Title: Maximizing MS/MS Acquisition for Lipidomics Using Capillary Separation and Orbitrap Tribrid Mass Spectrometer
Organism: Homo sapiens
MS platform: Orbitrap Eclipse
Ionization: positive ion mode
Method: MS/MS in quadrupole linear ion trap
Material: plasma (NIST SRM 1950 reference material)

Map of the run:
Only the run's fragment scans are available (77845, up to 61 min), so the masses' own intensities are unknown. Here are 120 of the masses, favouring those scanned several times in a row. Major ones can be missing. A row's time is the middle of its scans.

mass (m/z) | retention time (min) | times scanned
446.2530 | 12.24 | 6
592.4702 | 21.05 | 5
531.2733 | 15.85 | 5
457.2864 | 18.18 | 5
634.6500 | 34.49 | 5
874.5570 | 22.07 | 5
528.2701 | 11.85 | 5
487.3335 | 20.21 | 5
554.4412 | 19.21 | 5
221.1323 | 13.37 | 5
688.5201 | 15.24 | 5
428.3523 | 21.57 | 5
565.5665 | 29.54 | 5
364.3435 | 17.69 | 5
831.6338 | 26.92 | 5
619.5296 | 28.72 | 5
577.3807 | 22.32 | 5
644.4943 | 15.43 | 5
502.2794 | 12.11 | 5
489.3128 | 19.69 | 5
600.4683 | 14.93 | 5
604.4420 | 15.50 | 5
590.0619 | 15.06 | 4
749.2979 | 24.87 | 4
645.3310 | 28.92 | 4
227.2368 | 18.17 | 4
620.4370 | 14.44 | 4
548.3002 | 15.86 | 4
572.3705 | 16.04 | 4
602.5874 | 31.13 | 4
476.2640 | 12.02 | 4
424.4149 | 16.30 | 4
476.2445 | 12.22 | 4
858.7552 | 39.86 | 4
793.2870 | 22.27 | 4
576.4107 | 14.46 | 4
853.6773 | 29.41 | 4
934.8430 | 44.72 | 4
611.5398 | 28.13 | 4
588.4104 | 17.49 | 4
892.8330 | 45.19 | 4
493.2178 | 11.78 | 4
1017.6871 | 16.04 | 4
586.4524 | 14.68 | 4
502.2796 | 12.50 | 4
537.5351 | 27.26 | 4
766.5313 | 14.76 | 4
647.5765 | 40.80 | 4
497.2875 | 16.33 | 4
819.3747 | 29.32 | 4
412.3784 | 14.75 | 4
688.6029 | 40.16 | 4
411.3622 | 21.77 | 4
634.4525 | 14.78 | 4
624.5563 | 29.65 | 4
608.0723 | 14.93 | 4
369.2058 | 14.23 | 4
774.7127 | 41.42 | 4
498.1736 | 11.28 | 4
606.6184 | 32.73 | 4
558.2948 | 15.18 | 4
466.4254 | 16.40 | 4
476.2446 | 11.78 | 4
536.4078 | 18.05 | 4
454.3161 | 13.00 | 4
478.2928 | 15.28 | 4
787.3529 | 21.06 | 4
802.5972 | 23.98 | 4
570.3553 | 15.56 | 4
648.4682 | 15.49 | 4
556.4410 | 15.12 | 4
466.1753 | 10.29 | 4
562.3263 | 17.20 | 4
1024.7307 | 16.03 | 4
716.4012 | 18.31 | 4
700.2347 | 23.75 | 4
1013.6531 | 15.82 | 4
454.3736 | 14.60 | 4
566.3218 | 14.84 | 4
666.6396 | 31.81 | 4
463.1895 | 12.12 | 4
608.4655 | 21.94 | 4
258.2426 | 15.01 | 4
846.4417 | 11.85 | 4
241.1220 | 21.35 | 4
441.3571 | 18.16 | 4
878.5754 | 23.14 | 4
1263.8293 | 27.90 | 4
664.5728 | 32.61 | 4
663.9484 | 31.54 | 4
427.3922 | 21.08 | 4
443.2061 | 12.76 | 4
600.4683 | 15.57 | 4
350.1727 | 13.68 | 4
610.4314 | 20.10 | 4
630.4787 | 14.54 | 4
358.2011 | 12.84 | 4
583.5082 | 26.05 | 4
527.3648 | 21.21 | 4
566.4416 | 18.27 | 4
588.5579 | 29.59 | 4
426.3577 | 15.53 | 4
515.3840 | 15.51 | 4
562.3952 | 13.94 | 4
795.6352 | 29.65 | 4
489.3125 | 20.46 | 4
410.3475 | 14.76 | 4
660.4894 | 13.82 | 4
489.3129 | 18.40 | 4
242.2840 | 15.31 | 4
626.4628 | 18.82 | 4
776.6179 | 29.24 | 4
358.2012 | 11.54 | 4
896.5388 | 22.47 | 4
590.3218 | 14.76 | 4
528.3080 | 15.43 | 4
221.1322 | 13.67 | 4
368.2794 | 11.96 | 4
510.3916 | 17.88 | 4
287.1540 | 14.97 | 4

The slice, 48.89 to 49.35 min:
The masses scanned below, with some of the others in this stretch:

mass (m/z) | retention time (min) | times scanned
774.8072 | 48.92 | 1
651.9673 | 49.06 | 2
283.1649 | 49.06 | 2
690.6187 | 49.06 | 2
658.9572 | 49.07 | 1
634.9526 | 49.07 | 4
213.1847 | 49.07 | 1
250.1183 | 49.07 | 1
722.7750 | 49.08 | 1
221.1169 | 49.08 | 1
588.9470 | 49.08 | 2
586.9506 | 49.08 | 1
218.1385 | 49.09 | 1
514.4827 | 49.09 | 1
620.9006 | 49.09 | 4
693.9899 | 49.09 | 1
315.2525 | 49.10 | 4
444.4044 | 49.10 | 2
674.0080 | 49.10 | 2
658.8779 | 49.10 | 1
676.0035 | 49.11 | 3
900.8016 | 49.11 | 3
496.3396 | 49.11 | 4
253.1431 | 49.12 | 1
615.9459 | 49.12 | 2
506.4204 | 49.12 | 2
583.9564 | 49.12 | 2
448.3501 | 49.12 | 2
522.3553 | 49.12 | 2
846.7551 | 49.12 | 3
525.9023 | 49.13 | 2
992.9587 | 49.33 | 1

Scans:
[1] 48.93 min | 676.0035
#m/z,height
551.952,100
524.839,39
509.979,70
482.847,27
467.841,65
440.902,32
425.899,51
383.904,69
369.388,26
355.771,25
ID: Reads as inorganic or metal-containing ion.

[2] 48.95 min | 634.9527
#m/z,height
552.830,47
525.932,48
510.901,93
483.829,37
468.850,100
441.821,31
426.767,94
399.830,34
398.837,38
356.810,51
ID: Reads as inorganic or metal-containing ion.

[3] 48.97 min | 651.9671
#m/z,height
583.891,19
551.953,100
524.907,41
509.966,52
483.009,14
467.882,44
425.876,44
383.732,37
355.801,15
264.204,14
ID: Reads as inorganic or metal-containing ion.

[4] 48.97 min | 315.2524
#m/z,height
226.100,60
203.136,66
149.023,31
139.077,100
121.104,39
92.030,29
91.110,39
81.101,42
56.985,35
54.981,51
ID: Best ion formula, uncertain: C18H35O4+. This spectrum alone may not be enough to confirm it. Much of the strong signal is not assigned to this ion.

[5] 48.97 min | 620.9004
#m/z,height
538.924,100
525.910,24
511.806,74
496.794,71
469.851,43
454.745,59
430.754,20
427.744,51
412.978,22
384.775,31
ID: Reads as inorganic or metal-containing ion.

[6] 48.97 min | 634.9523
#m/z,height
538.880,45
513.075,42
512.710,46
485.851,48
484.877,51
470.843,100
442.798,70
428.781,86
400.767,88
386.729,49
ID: Reads as inorganic or metal-containing ion.

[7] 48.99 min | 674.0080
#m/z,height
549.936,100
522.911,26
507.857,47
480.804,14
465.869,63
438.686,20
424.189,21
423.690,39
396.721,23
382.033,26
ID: Reads as inorganic or metal-containing ion.

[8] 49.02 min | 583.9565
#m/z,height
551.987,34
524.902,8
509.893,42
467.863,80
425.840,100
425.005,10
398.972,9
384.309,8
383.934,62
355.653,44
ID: Reads as inorganic or metal-containing ion.

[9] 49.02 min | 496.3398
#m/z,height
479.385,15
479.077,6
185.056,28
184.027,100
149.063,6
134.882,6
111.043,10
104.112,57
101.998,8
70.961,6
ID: Best ion formula, uncertain: C24H51NO7P+.
Peaks:
- 111.043: C6H7O2+
- 184.027: C8H9O3P+•
- 185.056: C5H14O5P+

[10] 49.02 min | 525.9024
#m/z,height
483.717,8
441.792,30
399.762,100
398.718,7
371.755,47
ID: Reads as inorganic or metal-containing ion.

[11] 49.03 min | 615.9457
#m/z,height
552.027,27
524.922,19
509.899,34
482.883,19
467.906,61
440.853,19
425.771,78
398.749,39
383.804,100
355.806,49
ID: Reads as inorganic or metal-containing ion.

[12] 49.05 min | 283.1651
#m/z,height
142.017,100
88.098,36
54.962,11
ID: Best ion formula, uncertain: C14H23N2O4+. This scan alone may not settle the call.

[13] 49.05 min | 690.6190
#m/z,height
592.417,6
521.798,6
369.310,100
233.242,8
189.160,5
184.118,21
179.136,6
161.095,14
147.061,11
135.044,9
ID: Best ion formula, uncertain: C47H80NO2+. This scan alone may not settle the call. Much of the strong signal is not assigned to this ion.

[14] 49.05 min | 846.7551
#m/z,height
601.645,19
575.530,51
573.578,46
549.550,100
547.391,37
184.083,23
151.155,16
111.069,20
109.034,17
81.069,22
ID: Best ion formula, uncertain: C53H100NO6+.

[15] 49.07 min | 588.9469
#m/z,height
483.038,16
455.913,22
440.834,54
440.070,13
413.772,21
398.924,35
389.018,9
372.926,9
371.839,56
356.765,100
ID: Reads as inorganic or metal-containing ion.

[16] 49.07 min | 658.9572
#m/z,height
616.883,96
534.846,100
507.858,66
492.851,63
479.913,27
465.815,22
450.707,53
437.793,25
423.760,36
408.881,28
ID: Reads as inorganic or metal-containing ion.

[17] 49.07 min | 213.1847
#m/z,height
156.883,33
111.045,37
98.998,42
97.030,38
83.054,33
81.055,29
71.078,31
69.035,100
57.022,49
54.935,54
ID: Best ion formula, uncertain: C13H25O2+. Much of the strong signal is not assigned to this ion.

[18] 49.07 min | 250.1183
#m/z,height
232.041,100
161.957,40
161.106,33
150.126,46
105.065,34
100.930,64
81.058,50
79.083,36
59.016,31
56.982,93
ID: No formula scored well. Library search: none.

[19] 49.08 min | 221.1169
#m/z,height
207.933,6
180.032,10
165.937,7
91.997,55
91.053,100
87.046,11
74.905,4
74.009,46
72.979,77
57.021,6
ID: Best ion formula, uncertain: C13H17O3+. This scan alone may not settle the call. Much of the strong signal is not assigned to this ion.

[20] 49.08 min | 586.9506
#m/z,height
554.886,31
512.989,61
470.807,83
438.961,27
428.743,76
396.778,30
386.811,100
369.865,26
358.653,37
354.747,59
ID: Reads as inorganic or metal-containing ion.

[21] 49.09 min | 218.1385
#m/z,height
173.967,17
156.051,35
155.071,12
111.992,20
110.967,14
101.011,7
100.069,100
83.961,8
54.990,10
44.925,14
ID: Best ion formula, uncertain: C10H20NO4+. Much of the strong signal is not assigned to this ion.

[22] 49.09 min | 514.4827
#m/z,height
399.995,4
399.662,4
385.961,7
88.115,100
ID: Best ion formula, uncertain: C31H64NO4+. This scan alone may not settle the call. Much of the strong signal is not assigned to this ion.

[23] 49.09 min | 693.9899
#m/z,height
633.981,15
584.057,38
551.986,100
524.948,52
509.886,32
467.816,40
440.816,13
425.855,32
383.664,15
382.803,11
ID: Reads as inorganic or metal-containing ion.

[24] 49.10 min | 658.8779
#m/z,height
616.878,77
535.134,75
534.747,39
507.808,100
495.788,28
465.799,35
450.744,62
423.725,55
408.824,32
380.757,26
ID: Reads as inorganic or metal-containing ion.

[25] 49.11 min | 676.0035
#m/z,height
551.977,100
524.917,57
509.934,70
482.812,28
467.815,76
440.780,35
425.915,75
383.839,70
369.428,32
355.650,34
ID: Reads as inorganic or metal-containing ion.

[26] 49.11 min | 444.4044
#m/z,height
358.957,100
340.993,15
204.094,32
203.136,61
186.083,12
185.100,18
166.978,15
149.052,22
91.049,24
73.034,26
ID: Composition C26H54NO4+; not identified further. This scan alone may not settle the call. Much of the strong signal is not assigned to this ion.

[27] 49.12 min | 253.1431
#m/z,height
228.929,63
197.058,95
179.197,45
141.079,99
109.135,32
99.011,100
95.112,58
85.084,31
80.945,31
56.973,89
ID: No formula scored well. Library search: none.

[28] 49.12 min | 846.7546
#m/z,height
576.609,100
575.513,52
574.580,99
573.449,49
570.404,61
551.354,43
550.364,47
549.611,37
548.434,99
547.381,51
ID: Composition C53H100NO6+; not identified further. Much of the strong signal is not assigned to this ion.

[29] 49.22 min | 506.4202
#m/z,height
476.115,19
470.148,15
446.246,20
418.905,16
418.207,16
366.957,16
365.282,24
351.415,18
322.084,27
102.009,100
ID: Best ion formula, uncertain: C31H56NO4+. Much of the strong signal is not assigned to this ion.

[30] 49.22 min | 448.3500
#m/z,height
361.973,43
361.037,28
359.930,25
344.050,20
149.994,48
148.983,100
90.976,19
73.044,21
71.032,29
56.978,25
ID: No formula scored well. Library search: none.

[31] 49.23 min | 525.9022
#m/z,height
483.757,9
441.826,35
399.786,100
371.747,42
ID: Reads as inorganic or metal-containing ion.

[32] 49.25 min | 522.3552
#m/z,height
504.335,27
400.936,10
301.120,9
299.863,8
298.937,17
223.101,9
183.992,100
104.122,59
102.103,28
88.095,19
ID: Best ion formula, uncertain: C26H53NO7P+.

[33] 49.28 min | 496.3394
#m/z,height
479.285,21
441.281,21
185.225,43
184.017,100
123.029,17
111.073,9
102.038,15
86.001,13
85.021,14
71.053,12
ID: Best ion formula, uncertain: C24H51NO7P+. This scan alone may not settle the call.

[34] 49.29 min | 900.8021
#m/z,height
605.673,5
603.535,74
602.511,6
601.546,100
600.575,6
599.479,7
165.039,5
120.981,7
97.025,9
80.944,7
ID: Composition C57H106NO6+; not identified further.

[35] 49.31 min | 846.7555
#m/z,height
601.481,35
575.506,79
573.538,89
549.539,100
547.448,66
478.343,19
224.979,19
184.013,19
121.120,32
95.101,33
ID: Best ion formula, uncertain: C53H100NO6+. Much of the strong signal is not assigned to this ion.

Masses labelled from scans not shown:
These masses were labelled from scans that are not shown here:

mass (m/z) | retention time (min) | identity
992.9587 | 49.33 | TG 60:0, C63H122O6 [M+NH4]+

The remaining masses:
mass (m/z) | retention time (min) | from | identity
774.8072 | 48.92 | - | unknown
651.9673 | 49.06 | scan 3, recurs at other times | probably an inorganic or metal-containing ion (perhaps background, or a peak's tail)
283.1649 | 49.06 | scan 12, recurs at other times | tentatively C14H23N2O4+ (perhaps background, or a peak's tail)
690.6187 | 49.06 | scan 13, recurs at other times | tentatively C47H80NO2+ (the spectrum may be mixed) (perhaps background, or a peak's tail)
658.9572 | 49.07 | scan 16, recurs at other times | probably an inorganic or metal-containing ion (perhaps background, or a peak's tail)
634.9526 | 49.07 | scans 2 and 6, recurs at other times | probably an inorganic or metal-containing ion (perhaps background, or a peak's tail)
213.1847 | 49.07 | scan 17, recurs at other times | tentatively C13H25O2+ (the spectrum may be mixed) (perhaps background, or a peak's tail)
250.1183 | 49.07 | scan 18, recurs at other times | unknown (perhaps background, or a peak's tail)
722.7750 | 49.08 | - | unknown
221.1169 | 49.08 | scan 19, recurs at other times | tentatively C13H17O3+ (the spectrum may be mixed) (perhaps background, or a peak's tail)
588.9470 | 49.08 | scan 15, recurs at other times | probably an inorganic or metal-containing ion (perhaps background, or a peak's tail)
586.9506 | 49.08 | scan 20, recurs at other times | probably an inorganic or metal-containing ion (perhaps background, or a peak's tail)
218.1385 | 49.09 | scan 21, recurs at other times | tentatively C10H20NO4+ (the spectrum may be mixed) (perhaps background, or a peak's tail)
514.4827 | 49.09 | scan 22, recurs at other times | tentatively C31H64NO4+ (the spectrum may be mixed) (perhaps background, or a peak's tail)
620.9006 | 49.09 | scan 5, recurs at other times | probably an inorganic or metal-containing ion (perhaps background, or a peak's tail)
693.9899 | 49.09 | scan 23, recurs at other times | probably an inorganic or metal-containing ion (perhaps background, or a peak's tail)
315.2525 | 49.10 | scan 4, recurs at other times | tentatively C18H35O4+ (the spectrum may be mixed) (perhaps background, or a peak's tail)
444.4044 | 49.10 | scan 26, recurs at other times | probably C26H54NO4+ (the spectrum may be mixed) (perhaps background, or a peak's tail)
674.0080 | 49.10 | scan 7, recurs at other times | probably an inorganic or metal-containing ion (perhaps background, or a peak's tail)
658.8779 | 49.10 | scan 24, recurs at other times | probably an inorganic or metal-containing ion (perhaps background, or a peak's tail)
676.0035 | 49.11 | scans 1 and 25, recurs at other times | probably an inorganic or metal-containing ion (perhaps background, or a peak's tail)
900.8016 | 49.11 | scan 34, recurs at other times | probably C57H106NO6+ (perhaps background, or a peak's tail)
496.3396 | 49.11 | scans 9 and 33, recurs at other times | tentatively C24H51NO7P+ (perhaps background, or a peak's tail)
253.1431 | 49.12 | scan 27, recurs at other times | unknown (perhaps background, or a peak's tail)
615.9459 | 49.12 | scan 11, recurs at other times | probably an inorganic or metal-containing ion (perhaps background, or a peak's tail)
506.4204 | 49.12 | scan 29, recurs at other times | tentatively C31H56NO4+ (the spectrum may be mixed) (perhaps background, or a peak's tail)
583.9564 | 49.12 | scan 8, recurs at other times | probably an inorganic or metal-containing ion (perhaps background, or a peak's tail)
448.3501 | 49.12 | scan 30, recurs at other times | unknown (perhaps background, or a peak's tail)
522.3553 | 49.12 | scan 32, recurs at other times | tentatively C26H53NO7P+ (perhaps background, or a peak's tail)
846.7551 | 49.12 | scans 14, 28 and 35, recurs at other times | tentatively C53H100NO6+ (perhaps background, or a peak's tail)
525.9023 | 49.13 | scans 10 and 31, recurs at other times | probably an inorganic or metal-containing ion (perhaps background, or a peak's tail)